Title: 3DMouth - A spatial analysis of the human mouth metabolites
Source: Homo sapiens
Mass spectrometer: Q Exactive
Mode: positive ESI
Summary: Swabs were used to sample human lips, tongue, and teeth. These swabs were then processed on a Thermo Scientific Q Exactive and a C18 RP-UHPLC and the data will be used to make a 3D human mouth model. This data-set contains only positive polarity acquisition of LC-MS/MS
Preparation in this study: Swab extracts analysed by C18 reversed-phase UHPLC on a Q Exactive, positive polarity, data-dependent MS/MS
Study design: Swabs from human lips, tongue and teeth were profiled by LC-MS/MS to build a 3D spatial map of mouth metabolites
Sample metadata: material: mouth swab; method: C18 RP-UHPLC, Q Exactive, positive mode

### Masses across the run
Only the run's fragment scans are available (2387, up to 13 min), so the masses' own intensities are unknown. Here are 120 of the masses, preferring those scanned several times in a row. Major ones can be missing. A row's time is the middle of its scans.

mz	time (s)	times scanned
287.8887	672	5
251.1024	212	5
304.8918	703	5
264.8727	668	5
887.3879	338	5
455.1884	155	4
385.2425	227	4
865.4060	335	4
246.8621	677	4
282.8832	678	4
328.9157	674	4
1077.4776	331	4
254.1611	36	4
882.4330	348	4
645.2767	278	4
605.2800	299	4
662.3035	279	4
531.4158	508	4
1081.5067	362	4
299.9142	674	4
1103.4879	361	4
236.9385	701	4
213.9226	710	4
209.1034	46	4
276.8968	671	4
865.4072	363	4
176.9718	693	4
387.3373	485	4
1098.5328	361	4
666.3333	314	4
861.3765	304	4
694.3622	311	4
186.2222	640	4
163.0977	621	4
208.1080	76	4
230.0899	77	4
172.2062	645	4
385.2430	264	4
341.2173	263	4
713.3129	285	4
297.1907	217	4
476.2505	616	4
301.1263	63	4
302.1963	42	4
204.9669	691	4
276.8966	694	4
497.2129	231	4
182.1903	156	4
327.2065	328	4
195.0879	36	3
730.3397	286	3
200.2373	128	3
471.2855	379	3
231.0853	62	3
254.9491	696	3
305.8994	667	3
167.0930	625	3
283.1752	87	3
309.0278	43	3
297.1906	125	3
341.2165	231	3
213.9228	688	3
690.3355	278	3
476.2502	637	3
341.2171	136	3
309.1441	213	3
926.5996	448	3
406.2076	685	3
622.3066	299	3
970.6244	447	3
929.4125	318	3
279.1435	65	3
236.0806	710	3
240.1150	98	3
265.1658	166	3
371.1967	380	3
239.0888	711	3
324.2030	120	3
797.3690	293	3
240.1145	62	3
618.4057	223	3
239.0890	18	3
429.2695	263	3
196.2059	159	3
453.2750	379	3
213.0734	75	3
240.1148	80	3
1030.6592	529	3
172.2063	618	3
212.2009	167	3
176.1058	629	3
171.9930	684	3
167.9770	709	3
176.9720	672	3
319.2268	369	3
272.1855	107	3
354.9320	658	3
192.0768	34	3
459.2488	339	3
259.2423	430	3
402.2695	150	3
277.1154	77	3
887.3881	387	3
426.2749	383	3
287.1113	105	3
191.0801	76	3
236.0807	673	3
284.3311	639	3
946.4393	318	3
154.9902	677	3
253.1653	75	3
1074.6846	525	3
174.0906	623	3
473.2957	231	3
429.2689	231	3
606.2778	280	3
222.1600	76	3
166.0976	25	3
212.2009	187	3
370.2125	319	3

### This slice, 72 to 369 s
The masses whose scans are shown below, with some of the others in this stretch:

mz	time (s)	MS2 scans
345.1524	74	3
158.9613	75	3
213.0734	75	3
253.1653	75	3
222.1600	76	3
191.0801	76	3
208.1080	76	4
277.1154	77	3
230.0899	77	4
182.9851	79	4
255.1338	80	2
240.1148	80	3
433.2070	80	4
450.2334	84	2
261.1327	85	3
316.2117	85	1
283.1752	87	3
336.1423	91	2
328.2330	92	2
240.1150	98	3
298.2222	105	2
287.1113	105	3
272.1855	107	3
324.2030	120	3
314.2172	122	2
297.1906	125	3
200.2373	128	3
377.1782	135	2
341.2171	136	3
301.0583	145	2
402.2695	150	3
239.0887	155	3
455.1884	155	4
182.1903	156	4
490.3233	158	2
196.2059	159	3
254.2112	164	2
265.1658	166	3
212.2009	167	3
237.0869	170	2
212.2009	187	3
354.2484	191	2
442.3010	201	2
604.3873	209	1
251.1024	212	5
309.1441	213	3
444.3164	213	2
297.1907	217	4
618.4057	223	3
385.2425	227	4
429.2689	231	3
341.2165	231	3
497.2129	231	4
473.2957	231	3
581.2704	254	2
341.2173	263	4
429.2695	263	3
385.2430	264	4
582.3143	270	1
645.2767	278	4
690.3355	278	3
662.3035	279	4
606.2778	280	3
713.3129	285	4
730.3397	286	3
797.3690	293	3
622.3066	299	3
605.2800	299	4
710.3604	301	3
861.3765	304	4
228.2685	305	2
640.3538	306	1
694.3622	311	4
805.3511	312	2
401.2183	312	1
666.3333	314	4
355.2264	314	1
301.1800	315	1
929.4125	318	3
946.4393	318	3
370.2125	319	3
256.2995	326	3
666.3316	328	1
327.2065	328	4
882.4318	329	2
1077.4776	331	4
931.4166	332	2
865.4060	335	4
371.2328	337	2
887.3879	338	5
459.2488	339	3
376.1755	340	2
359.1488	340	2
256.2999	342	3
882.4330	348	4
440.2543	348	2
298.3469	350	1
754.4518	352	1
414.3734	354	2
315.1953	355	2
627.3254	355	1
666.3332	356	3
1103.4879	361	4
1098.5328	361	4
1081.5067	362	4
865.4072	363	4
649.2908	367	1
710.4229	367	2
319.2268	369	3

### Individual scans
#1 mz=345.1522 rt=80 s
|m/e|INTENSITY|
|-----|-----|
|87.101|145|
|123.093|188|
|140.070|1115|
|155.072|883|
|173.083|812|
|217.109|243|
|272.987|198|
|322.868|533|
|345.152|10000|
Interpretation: Best ion formula, uncertain: C14H26NaO8+. Another ion of the same compound would help confirm this.

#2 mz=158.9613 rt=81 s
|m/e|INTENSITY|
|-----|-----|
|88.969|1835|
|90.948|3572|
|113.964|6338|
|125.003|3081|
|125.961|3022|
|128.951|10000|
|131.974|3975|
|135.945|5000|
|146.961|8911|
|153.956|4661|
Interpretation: Likely salt cluster ion. Estimated probability 0.80.

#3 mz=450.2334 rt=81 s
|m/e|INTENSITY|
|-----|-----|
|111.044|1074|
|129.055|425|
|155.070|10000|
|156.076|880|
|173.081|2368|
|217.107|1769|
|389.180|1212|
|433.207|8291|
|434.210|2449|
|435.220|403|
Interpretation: Likely 1,4,7,14,17,20-hexaoxacyclohexacosane-8,13,21,26-tetrone, O=C1CCCCC(=O)OCCOCCOC(=O)CCCCC(=O)OCCOCCO1 (C20H32O10, [M+NH4]+). Estimated probability 0.74. Class: Carboxylic acids and derivatives.
Assigned peaks: 111.044 = C6H7O2+; 129.055 = C6H9O3+; 173.081 = C8H13O4+; 217.107 = C10H17O5+; 389.180 = C18H29O9+ (C2H7NO lost); 433.207 = C20H33O10+ (NH3 lost)
Possible structures for C20H32O10 [M+NH4]+ (probability): 74% 1,4,7,14,17,20-hexaoxacyclohexacosane-8,13,21,26-tetrone, O=C1CCCCC(=O)OCCOCCOC(=O)CCCCC(=O)OCCOCCO1; 26% other

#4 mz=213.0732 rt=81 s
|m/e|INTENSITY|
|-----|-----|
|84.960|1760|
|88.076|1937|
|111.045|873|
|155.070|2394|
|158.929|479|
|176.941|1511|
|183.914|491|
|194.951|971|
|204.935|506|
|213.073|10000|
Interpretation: Best ion formula, uncertain: C8H14NaO5+. This scan alone may not settle the call.

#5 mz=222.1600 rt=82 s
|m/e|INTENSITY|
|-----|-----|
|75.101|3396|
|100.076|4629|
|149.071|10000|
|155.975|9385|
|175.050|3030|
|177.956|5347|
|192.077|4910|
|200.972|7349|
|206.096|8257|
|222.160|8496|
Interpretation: C12H20N3O+; most likely C12H19N3O as [M+H]+. No structure assigned. Some main peaks are unassigned, so the spectrum may be mixed.

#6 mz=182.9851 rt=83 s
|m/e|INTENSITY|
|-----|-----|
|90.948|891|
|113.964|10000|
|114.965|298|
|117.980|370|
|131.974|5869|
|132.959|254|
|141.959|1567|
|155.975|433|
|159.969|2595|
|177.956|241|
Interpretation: Likely inorganic or metal-containing ion. Estimated probability 0.80.

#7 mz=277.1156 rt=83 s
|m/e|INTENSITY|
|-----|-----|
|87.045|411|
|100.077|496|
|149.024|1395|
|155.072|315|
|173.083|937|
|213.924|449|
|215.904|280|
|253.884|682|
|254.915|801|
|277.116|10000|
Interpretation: [M+Na]+ of C12H18N2O4; a weak lead is Cc1ccc(NC(=O)OCCOCCO)cc1N or something close to it. Estimated probability 0.50. Class: Benzene and substituted derivatives. Another ion of the same compound would help confirm this.
Assigned peaks: 87.045 = C4H7O2+; 100.077 = C5H10NO+; 149.024 = C8H5O3+; 173.083 = C11H11NO+•; 277.116 = precursor

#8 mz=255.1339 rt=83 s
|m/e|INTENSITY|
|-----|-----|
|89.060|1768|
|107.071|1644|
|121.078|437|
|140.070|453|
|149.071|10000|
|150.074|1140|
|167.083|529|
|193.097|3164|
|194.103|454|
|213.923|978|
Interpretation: Comes out with scan 7, and together they fit one molecule, C12H18N2O4, as [M+Na]+ there and [M+H]+ here. [M+H]+ of C12H18N2O4; a weak lead is Cc1ccc(NC(=O)OCCOCCO)cc1N or something close to it. Estimated probability 0.51. Class: Benzene and substituted derivatives.
Assigned peaks: 89.060 = C4H9O2+; 107.071 = C4H11O3+; 140.070 = C7H10NO2+; 149.071 = C8H9N2O+; 193.097 = C10H13N2O2+ (C2H6O2 lost)
Possible structures for C12H18N2O4 [M+H]+ (probability): 39% Cc1ccc(NC(=O)OCCOCCO)cc1N; 21% Cc1ccc(N)cc1NC(=O)OCCOCCO; 15% Cc1c(N)cccc1NC(=O)OCCOCCO; 25% other

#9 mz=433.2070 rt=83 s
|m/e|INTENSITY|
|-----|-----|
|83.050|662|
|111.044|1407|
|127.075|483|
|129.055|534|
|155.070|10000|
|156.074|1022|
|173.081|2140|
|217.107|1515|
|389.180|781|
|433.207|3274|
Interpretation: [M+H]+ of C20H32O10; best candidate, uncertain: 1,4,7,14,17,20-hexaoxacyclohexacosane-8,13,21,26-tetrone, O=C1CCCCC(=O)OCCOCCOC(=O)CCCCC(=O)OCCOCCO1. Estimated probability 0.67. Class: Carboxylic acids and derivatives.
Assigned peaks: 83.050 = C5H7O+; 111.044 = C6H7O2+; 127.075 = C7H11O2+; 129.055 = C6H9O3+; 173.081 = C8H13O4+; 217.107 = C10H17O5+; 389.180 = C18H29O9+ (C2H4O lost); 433.207 = precursor
Possible structures for C20H32O10 [M+H]+ (probability): 67% 1,4,7,14,17,20-hexaoxacyclohexacosane-8,13,21,26-tetrone, O=C1CCCCC(=O)OCCOCCOC(=O)CCCCC(=O)OCCOCCO1; 33% other

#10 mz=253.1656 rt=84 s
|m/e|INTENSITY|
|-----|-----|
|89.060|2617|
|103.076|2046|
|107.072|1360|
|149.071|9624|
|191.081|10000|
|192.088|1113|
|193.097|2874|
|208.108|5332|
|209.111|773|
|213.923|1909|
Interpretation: Best ion formula, uncertain: C11H25O6+. This scan alone may not settle the call. Some main peaks are unassigned, so the spectrum may be mixed.

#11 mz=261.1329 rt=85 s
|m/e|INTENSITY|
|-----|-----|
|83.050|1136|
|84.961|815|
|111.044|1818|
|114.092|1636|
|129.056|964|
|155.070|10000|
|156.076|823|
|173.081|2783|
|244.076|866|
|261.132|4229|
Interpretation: Likely magnesium adduct ion: MgC12H19N3O2+. Estimated probability 0.65.

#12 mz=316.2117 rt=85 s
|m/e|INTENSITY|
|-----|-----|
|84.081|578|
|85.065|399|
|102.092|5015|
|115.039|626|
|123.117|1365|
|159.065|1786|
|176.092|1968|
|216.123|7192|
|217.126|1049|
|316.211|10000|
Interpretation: [M+H]+ of C16H29NO5; best candidate, uncertain: COC(=O)CCC(=O)OCCN1C(C)(C)CC(O)CC1(C)C. Estimated probability 0.64.
Assigned peaks: 84.081 = C5H10N+; 85.065 = C5H9O+; 102.092 = C5H12NO+; 115.039 = C5H7O3+; 123.117 = C9H15+; 159.065 = C7H11O4+; 176.092 = C7H14NO4+; 216.123 = C10H18NO4+; 316.211 = precursor
Possible structures for C16H29NO5 [M+H]+ (probability): 64% COC(=O)CCC(=O)OCCN1C(C)(C)CC(O)CC1(C)C; 6% C=C(CC(=O)OC)OOCCN1C(C)(C)CC(O)CC1(C)C; 3% COC(=O)CCC(=O)OCCN1C(C)(C)CCC(O)C1(C)C; 27% other

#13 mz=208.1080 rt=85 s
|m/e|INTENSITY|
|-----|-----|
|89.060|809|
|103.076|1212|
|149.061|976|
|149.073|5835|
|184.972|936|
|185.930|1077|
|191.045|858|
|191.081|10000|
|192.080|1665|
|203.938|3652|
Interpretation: Composition C10H14N3O2+; not identified further. Some main peaks are unassigned, so the spectrum may be mixed.

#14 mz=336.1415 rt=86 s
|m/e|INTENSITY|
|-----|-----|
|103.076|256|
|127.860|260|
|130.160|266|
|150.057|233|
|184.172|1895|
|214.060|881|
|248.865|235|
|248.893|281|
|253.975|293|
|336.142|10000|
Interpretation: Best ion formula, uncertain: C16H19N5NaO2+. This scan alone may not settle the call.

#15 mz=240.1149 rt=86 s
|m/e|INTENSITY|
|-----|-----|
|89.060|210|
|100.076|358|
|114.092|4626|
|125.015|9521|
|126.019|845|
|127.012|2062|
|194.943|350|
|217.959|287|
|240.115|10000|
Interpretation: Best ion formula, uncertain: C13H19ClNO+. Estimated probability 0.69.
Assigned peaks: 114.092 = C6H12NO+; 125.015 = C7H6Cl+; 240.115 = precursor

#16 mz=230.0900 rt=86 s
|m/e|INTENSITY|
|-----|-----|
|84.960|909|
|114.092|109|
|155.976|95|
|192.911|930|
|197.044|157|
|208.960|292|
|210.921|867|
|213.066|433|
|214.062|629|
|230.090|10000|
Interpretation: Composition C10H13N3NaO2+; not identified further. Another ion of the same compound would help confirm this.

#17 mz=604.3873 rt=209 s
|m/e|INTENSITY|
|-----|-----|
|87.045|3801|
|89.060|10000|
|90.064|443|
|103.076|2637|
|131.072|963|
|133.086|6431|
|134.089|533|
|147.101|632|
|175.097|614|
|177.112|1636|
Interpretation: [M+NH4]+ of C27H54O13; best candidate, uncertain: C=CCOCCOCCOCCOCCOCCOCCOCCOCCOCCOCCOCCOCCO. Estimated probability 0.54. Class: Organooxygen compounds.
Assigned peaks: 87.045 = C4H7O2+; 89.060 = C4H9O2+; 103.076 = C5H11O2+; 133.086 = C6H13O3+; 147.101 = C7H15O3+; 175.097 = C8H15O4+; 177.112 = C8H17O4+
Possible structures for C27H54O13 [M+NH4]+ (probability): 54% C=CCOCCOCCOCCOCCOCCOCCOCCOCCOCCOCCOCCOCCO; 46% other

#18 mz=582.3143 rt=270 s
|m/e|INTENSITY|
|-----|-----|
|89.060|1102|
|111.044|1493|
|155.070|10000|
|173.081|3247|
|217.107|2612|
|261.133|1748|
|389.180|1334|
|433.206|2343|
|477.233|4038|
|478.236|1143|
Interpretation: Best ion formula, uncertain: C26H48NO13+. Estimated probability 0.54.
Assigned peaks: 89.060 = C4H9O2+; 111.044 = C6H7O2+; 173.081 = C8H13O4+; 217.107 = C10H17O5+; 261.133 = C12H21O6+; 389.180 = C18H29O9+; 433.206 = C20H33O10+; 477.233 = C22H37O11+

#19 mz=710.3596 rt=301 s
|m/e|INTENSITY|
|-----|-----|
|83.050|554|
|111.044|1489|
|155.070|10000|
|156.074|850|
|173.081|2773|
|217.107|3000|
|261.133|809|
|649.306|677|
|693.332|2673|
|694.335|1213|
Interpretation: C32H56NO16+; most likely C32H52O16 as [M+NH4]+. No structure assigned. Estimated probability 0.96. Class: Carboxylic acids and derivatives.
Assigned peaks: 83.050 = C5H7O+; 111.044 = C6H7O2+; 173.081 = C8H13O4+; 217.107 = C10H17O5+; 261.133 = C12H21O6+; 649.306 = C30H49O15+ (C2H7NO lost); 693.332 = C32H53O16+ (NH3 lost)

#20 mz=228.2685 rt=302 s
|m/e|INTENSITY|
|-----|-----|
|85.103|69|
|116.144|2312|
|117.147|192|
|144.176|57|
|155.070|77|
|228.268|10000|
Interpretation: Composition C15H34N+; not identified further. Estimated probability 0.98. Class: Organonitrogen compounds.
Assigned peaks: 116.144 = C7H18N+; 228.268 = precursor

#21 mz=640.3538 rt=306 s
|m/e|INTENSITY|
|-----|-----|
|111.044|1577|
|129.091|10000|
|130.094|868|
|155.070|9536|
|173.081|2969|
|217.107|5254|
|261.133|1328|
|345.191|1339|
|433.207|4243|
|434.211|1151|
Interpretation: C29H54NO14+; most likely C29H50O14 as [M+NH4]+. No structure assigned. Estimated probability 0.90.
Assigned peaks: 111.044 = C6H7O2+; 129.091 = C7H13O2+; 173.081 = C8H13O4+; 217.107 = C10H17O5+; 261.133 = C12H21O6+; 345.191 = C17H29O7+; 433.207 = C20H33O10+

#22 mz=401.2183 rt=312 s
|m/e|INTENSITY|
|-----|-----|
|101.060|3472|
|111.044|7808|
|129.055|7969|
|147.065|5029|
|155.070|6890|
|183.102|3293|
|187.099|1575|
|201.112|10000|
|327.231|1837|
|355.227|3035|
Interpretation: Composition C20H33O8+; not identified further. Estimated probability 0.96.
Assigned peaks: 101.060 = C5H9O2+; 111.044 = C6H7O2+; 129.055 = C6H9O3+; 147.065 = C6H11O4+; 183.102 = C10H15O3+; 201.112 = C10H17O4+

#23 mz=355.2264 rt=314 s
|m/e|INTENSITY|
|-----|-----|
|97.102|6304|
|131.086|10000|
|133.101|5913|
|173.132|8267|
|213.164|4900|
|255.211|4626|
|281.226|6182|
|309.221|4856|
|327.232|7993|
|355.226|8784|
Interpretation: Composition C23H31O3+; not identified further. Estimated probability 0.99.
Assigned peaks: 97.102 = C7H13+; 131.086 = C10H11+; 133.101 = C10H13+; 173.132 = C13H17+; 213.164 = C16H21+; 255.211 = C19H27+; 281.226 = C21H29+ (C2H2O3 lost); 309.221 = C22H29O+ (CH2O2 lost); 327.232 = C22H31O2+ (CO lost); 355.226 = precursor

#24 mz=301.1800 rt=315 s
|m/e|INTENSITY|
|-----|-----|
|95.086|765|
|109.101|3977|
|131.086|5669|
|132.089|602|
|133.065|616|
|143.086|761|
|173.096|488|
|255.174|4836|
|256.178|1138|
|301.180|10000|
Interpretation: Composition C19H25O3+; not identified further. Estimated probability 1.00. Class: Prenol lipids.
Assigned peaks: 95.086 = C7H11+; 109.101 = C8H13+; 131.086 = C10H11+; 133.065 = C9H9O+; 143.086 = C11H11+; 173.096 = C12H13O+; 255.174 = C18H23O+ (CH2O2 lost); 301.180 = precursor

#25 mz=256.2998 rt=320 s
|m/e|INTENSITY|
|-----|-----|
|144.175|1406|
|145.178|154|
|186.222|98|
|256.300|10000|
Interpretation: Composition C17H38N+; not identified further. Estimated probability 1.00. Class: Organonitrogen compounds.
Assigned peaks: 144.175 = C9H22N+; 186.222 = C12H28N+ (C5H10 lost); 256.300 = precursor

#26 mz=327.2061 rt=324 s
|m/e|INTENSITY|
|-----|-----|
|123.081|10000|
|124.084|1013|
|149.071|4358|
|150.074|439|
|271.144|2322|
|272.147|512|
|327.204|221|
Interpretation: C20H27N2O2+; most likely C20H26N2O2 as [M+H]+. No structure assigned. Estimated probability 0.97. Class: Benzene and substituted derivatives.
Assigned peaks: 123.081 = C8H11O+; 149.071 = C8H9N2O+; 271.144 = C16H19N2O2+ (C4H8 lost); 327.204 = precursor

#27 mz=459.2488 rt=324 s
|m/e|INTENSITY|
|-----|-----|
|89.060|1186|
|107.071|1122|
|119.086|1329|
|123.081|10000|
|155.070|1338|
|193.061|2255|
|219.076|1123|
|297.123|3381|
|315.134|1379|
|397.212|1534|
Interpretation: C25H35N2O6+; most likely C25H34N2O6 as [M+H]+. No structure assigned. Estimated probability 0.92.
Assigned peaks: 107.071 = C4H11O3+; 119.086 = C9H11+; 123.081 = C8H11O+; 193.061 = C9H9N2O3+; 219.076 = C11H11N2O3+; 297.123 = C17H17N2O3+; 315.134 = C17H19N2O4+; 397.212 = C23H29N2O4+ (C2H6O2 lost)

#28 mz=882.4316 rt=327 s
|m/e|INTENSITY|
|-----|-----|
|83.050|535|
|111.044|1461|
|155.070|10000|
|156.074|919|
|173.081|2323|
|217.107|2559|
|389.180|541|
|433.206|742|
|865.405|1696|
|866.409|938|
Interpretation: C40H68NO20+; most likely C40H64O20 as [M+NH4]+. No structure assigned. Estimated probability 0.92.
Assigned peaks: 83.050 = C5H7O+; 111.044 = C6H7O2+; 173.081 = C8H13O4+; 217.107 = C10H17O5+; 389.180 = C18H29O9+; 433.206 = C20H33O10+; 865.405 = C40H65O20+ (NH3 lost); 866.409 = C39H64NO20+ (CH4 lost)

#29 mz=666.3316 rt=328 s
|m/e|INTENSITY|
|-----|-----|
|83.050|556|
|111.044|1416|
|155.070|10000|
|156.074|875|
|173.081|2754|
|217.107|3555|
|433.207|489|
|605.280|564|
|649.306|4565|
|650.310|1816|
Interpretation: C30H52NO15+; most likely C30H48O15 as [M+NH4]+. No structure assigned. Estimated probability 0.96. Class: Carboxylic acids and derivatives.
Assigned peaks: 83.050 = C5H7O+; 111.044 = C6H7O2+; 173.081 = C8H13O4+; 217.107 = C10H17O5+; 433.207 = C20H33O10+; 605.280 = C28H45O14+ (C2H7NO lost); 649.306 = C30H49O15+ (NH3 lost)
Possible structures for C30H48O15 [M+NH4]+ (probability): 21% O=C1CCCCC(=O)OCCOCCOC(=O)CCCCC(=O)OCCOCCOC(=O)CCCCC(=O)OCCOCCO1 (in silico); 79% other

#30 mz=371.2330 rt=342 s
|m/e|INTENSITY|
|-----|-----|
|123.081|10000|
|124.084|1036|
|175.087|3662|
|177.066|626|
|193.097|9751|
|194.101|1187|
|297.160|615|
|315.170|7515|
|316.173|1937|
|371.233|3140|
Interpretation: C22H31N2O3+; most likely C22H30N2O3 as [M+H]+. No structure assigned. Estimated probability 0.90.
Assigned peaks: 123.081 = C8H11O+; 175.087 = C10H11N2O+; 177.066 = C9H9N2O2+; 193.097 = C10H13N2O2+; 297.160 = C18H21N2O2+ (C4H10O lost); 315.170 = C18H23N2O3+ (C4H8 lost); 371.233 = precursor

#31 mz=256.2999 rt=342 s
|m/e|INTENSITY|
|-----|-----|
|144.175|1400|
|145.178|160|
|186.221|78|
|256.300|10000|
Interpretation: Composition C17H38N+; not identified further. Estimated probability 1.00. Class: Organonitrogen compounds.
Assigned peaks: 144.175 = C9H22N+; 186.221 = C12H28N+ (C5H10 lost); 256.300 = precursor

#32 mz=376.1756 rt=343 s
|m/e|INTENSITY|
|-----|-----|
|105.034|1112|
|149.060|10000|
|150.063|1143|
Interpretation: Triethylene glycol dibenzoate, O=C(OCCOCCOCCOC(=O)c1ccccc1)c1ccccc1; C20H22O6, [M+NH4]+. No standard was run. Estimated probability 0.97. Class: Benzene and substituted derivatives.
Assigned peaks: 105.034 = C7H5O+ benzoyl; 149.060 = C9H9O2+
Possible structures for C20H22O6 [M+NH4]+ (probability): 97% Triethylene glycol dibenzoate, O=C(OCCOCCOCCOC(=O)c1ccccc1)c1ccccc1; 3% other

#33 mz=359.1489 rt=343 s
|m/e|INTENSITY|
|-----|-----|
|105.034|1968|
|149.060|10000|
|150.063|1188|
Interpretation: Appears at about the same time as scan 32, and together they fit one molecule, C20H22O6, as [M+NH4]+ there and [M+H]+ here. Likely Triethylene glycol dibenzoate, O=C(OCCOCCOCCOC(=O)c1ccccc1)c1ccccc1 (C20H22O6, [M+H]+). Estimated probability 0.89.
Assigned peaks: 105.034 = C7H5O+ benzoyl; 149.060 = C9H9O2+
Possible structures for C20H22O6 [M+H]+ (probability): 89% Triethylene glycol dibenzoate, O=C(OCCOCCOCCOC(=O)c1ccccc1)c1ccccc1; 11% other

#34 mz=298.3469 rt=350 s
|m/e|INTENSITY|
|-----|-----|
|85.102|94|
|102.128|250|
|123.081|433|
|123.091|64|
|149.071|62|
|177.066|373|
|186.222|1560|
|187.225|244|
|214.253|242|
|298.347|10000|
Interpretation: Composition C20H44N+; not identified further. Estimated probability 0.97. Class: Organonitrogen compounds.
Assigned peaks: 85.102 = C6H13+; 102.128 = C6H16N+; 186.222 = C12H28N+; 214.253 = C14H32N+ (C6H12 lost); 298.347 = precursor

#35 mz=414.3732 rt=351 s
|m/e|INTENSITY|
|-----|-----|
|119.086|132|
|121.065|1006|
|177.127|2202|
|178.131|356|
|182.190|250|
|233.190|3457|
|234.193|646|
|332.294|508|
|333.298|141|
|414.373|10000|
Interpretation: C28H48NO+; most likely C28H47NO as [M+H]+. No structure assigned. Estimated probability 0.97. Class: Benzene and substituted derivatives.
Assigned peaks: 121.065 = C8H9O+; 177.127 = C12H17O+; 182.190 = C12H24N+; 233.190 = C16H25O+; 332.294 = C22H38NO+ (C6H10 lost); 414.373 = precursor
Possible structures for C28H47NO [M+H]+ (probability): 20% CC(C)(C)c1cc(CCN(C2CCCCC2)C2CCCCC2)cc(C(C)(C)C)c1O (in silico); 80% other

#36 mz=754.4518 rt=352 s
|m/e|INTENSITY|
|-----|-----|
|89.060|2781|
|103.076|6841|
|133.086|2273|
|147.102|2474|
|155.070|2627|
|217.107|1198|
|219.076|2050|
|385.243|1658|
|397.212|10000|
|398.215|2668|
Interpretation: Low-mass fragments fit 103.076 C5H11O2+, 89.060 C4H9O2+. Often a marker: 89.060 (polyethylene glycol unit); isomers are possible. No confident formula. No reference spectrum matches.

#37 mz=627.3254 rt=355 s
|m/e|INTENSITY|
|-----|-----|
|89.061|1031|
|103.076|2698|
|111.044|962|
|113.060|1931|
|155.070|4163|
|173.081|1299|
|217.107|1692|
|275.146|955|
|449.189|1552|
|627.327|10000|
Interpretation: Low-mass fragments fit 103.076 C5H11O2+. No confident formula. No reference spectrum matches.

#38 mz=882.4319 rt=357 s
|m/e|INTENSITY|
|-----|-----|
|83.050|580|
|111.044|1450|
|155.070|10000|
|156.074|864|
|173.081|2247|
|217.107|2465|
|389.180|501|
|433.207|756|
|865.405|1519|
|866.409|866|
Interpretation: C40H68NO20+; most likely C40H64O20 as [M+NH4]+. No structure assigned. Estimated probability 0.92.
Assigned peaks: 83.050 = C5H7O+; 111.044 = C6H7O2+; 173.081 = C8H13O4+; 217.107 = C10H17O5+; 389.180 = C18H29O9+; 433.207 = C20H33O10+; 865.405 = C40H65O20+ (NH3 lost)

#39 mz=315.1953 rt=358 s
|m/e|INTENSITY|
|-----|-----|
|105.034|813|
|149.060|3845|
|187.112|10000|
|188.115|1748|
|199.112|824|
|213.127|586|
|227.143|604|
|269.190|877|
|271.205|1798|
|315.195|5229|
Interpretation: Formula C20H26O3, ion [M+H]+. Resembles 1,4a-dimethyl-9-oxo-7-propan-2-yl-3,4,10,10a-tetrahydro-2H-phenanthrene-1-carboxylic acid (CC(C)c1ccc2c(c1)C(=O)CC1C(C)(C(=O)O)CCCC21C) but not peak for peak; possibly an isomer. Compound class: Prenol lipids.
Assigned peaks: 187.112 = C13H15O+; 199.112 = C14H15O+; 213.127 = C15H17O+; 227.143 = C16H19O+ (C4H8O2 lost); 269.190 = C19H25O+ (CH2O2 lost); 271.205 = C19H27O+ (CO2 lost); 315.195 = precursor

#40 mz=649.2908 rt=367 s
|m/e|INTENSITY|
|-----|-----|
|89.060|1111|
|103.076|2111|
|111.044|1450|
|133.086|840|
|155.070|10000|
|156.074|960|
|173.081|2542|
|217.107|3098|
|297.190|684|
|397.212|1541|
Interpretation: Low-mass fragments fit 89.060 C4H9O2+. No confident formula. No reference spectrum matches.

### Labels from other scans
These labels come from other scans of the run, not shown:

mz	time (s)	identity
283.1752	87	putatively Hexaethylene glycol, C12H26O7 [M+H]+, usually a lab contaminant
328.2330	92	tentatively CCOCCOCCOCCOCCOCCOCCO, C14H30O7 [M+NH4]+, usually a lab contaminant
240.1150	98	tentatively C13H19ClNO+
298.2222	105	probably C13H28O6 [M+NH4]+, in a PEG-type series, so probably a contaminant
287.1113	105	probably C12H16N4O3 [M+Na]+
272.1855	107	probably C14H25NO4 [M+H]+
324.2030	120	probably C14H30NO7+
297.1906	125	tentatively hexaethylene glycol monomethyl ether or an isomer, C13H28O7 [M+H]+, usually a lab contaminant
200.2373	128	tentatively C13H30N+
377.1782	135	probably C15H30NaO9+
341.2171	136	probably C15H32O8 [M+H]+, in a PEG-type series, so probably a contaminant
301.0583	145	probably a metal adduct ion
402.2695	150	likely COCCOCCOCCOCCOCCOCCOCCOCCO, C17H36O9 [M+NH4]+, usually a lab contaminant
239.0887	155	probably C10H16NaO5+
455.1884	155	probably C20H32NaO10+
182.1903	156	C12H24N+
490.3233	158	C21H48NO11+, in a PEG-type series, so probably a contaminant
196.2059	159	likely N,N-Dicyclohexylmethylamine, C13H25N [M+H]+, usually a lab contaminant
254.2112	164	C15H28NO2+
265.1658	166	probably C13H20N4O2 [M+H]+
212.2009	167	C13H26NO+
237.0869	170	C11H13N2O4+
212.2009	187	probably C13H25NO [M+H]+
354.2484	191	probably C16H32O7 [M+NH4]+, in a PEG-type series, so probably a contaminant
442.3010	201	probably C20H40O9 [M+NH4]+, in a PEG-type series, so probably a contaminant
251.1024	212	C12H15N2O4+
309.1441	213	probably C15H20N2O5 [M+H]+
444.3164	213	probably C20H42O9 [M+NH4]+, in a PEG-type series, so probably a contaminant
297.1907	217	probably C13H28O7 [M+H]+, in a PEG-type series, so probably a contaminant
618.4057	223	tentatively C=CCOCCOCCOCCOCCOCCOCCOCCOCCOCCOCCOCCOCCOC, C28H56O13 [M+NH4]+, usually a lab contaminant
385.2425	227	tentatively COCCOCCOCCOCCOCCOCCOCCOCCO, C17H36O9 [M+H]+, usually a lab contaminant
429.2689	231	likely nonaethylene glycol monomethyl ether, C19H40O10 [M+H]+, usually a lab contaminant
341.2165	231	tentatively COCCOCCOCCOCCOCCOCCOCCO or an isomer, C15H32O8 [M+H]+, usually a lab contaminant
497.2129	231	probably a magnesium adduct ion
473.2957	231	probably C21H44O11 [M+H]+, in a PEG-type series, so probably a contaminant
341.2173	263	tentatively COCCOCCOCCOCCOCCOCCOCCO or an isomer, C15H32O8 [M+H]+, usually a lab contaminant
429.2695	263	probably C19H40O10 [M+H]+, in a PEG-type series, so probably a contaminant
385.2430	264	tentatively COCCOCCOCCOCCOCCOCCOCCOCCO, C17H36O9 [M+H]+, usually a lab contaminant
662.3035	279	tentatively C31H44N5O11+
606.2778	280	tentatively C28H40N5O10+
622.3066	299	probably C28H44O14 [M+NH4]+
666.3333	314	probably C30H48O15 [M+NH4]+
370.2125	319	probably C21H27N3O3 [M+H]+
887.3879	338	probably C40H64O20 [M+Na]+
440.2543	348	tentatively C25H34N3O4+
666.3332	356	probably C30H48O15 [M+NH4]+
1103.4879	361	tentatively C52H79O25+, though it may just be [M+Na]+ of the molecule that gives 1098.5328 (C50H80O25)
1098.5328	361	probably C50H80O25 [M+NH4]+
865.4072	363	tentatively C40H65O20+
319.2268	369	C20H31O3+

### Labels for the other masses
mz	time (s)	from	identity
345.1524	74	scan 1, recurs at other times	tentatively C14H26NaO8+ (perhaps background, or a peak's tail)
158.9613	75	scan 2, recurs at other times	probably a salt cluster ion (perhaps background, or a peak's tail)
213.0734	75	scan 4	tentatively C8H14NaO5+
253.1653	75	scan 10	tentatively C11H25O6+ (the spectrum may be mixed)
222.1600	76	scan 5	probably C12H19N3O [M+H]+ (the spectrum may be mixed)
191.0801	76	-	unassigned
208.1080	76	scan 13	probably C10H14N3O2+ (the spectrum may be mixed)
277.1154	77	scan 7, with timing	probably [M+Na]+ of the molecule that gives 255.1338 (tentatively Cc1ccc(NC(=O)OCCOCCO)cc1N or an isomer)
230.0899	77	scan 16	probably C10H13N3NaO2+
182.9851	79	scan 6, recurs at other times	probably an inorganic or metal-containing ion (perhaps background, or a peak's tail)
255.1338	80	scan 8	tentatively Cc1ccc(NC(=O)OCCOCCO)cc1N or an isomer, C12H18N2O4 [M+H]+
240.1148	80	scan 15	tentatively C13H19ClNO+
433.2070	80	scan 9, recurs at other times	tentatively 1,4,7,14,17,20-hexaoxacyclohexacosane-8,13,21,26-tetrone, C20H32O10 [M+H]+, usually a lab contaminant (perhaps background, or a peak's tail)
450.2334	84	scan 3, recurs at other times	likely 1,4,7,14,17,20-hexaoxacyclohexacosane-8,13,21,26-tetrone, C20H32O10 [M+NH4]+, usually a lab contaminant (perhaps background, or a peak's tail)
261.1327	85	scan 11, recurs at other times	probably a magnesium adduct ion (perhaps background, or a peak's tail)
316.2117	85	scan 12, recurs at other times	tentatively COC(=O)CCC(=O)OCCN1C(C)(C)CC(O)CC1(C)C, C16H29NO5 [M+H]+, usually a lab contaminant (perhaps background, or a peak's tail)
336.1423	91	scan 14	tentatively C16H19N5NaO2+
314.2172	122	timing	probably [M+NH4]+ of the molecule that gives 297.1906 (tentatively hexaethylene glycol monomethyl ether or an isomer), usually a lab contaminant
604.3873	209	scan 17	tentatively C=CCOCCOCCOCCOCCOCCOCCOCCOCCOCCOCCOCCOCCO, C27H54O13 [M+NH4]+, usually a lab contaminant
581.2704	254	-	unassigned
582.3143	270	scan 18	tentatively C26H48NO13+
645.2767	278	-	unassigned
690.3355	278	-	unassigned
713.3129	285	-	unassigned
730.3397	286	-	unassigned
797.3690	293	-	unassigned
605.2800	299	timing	probably [M+H]+ of the molecule that gives 622.3066 (C28H44O14)
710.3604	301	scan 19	probably C32H52O16 [M+NH4]+
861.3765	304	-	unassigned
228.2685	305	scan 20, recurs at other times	C15H34N+ (perhaps background, or a peak's tail)
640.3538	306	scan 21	probably C29H50O14 [M+NH4]+
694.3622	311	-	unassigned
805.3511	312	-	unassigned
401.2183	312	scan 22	C20H33O8+
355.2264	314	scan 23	C23H31O3+
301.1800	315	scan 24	C19H25O3+
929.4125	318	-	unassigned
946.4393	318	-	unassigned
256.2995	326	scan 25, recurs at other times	C17H38N+ (perhaps background, or a peak's tail)
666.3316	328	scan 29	probably C30H48O15 [M+NH4]+
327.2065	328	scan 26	probably C20H26N2O2 [M+H]+
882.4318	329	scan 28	probably C40H64O20 [M+NH4]+
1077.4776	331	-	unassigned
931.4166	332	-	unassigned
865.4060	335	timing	probably [M+H]+ of the molecule that gives 887.3879 (C40H64O20)
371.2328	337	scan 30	probably C22H30N2O3 [M+H]+
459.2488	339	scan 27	probably C25H34N2O6 [M+H]+
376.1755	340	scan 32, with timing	probably [M+NH4]+ of the molecule that gives 359.1488 (likely Triethylene glycol dibenzoate), usually a lab contaminant
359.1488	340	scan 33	likely Triethylene glycol dibenzoate, C20H22O6 [M+H]+, usually a lab contaminant
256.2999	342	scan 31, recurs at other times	C17H38N+ (perhaps background, or a peak's tail)
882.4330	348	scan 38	probably C40H64O20 [M+NH4]+
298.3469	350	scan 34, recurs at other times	C20H44N+ (perhaps background, or a peak's tail)
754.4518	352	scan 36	unassigned
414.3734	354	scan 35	probably C28H47NO [M+H]+
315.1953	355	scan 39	tentatively 1,4a-dimethyl-9-oxo-7-propan-2-yl-3,4,10,10a-tetrahydro-2H-phenanthrene-1-carboxylic acid or an isomer, C20H26O3 [M+H]+
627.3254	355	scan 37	unassigned
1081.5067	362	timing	probably [M+H]+ of the molecule that gives 1098.5328 (C50H80O25)
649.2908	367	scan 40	unassigned
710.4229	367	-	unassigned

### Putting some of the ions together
- At 80 s, 2 masses probably come from one molecule, tentatively Cc1ccc(NC(=O)OCCOCCO)cc1N or an isomer (C12H18N2O4): 255.1338 [M+H]+ and 277.1154 [M+Na]+.
- At 125 s, 2 masses probably come from one molecule, tentatively hexaethylene glycol monomethyl ether or an isomer (C13H28O7), usually a lab contaminant: 297.1906 [M+H]+ and 314.2172 [M+NH4]+.
- At 299 s, 2 masses probably come from one molecule, C28H44O14: 622.3066 [M+NH4]+ and 605.2800 [M+H]+.
- At 338 s, 2 masses probably come from one molecule, C40H64O20: 887.3879 [M+Na]+ and 865.4060 [M+H]+.
- At 340 s, 2 masses probably come from one molecule, likely Triethylene glycol dibenzoate (C20H22O6), usually a lab contaminant: 359.1488 [M+H]+ and 376.1755 [M+NH4]+.
- At 361 s, 2 masses probably come from one molecule, C50H80O25: 1098.5328 [M+NH4]+ and 1081.5067 [M+H]+.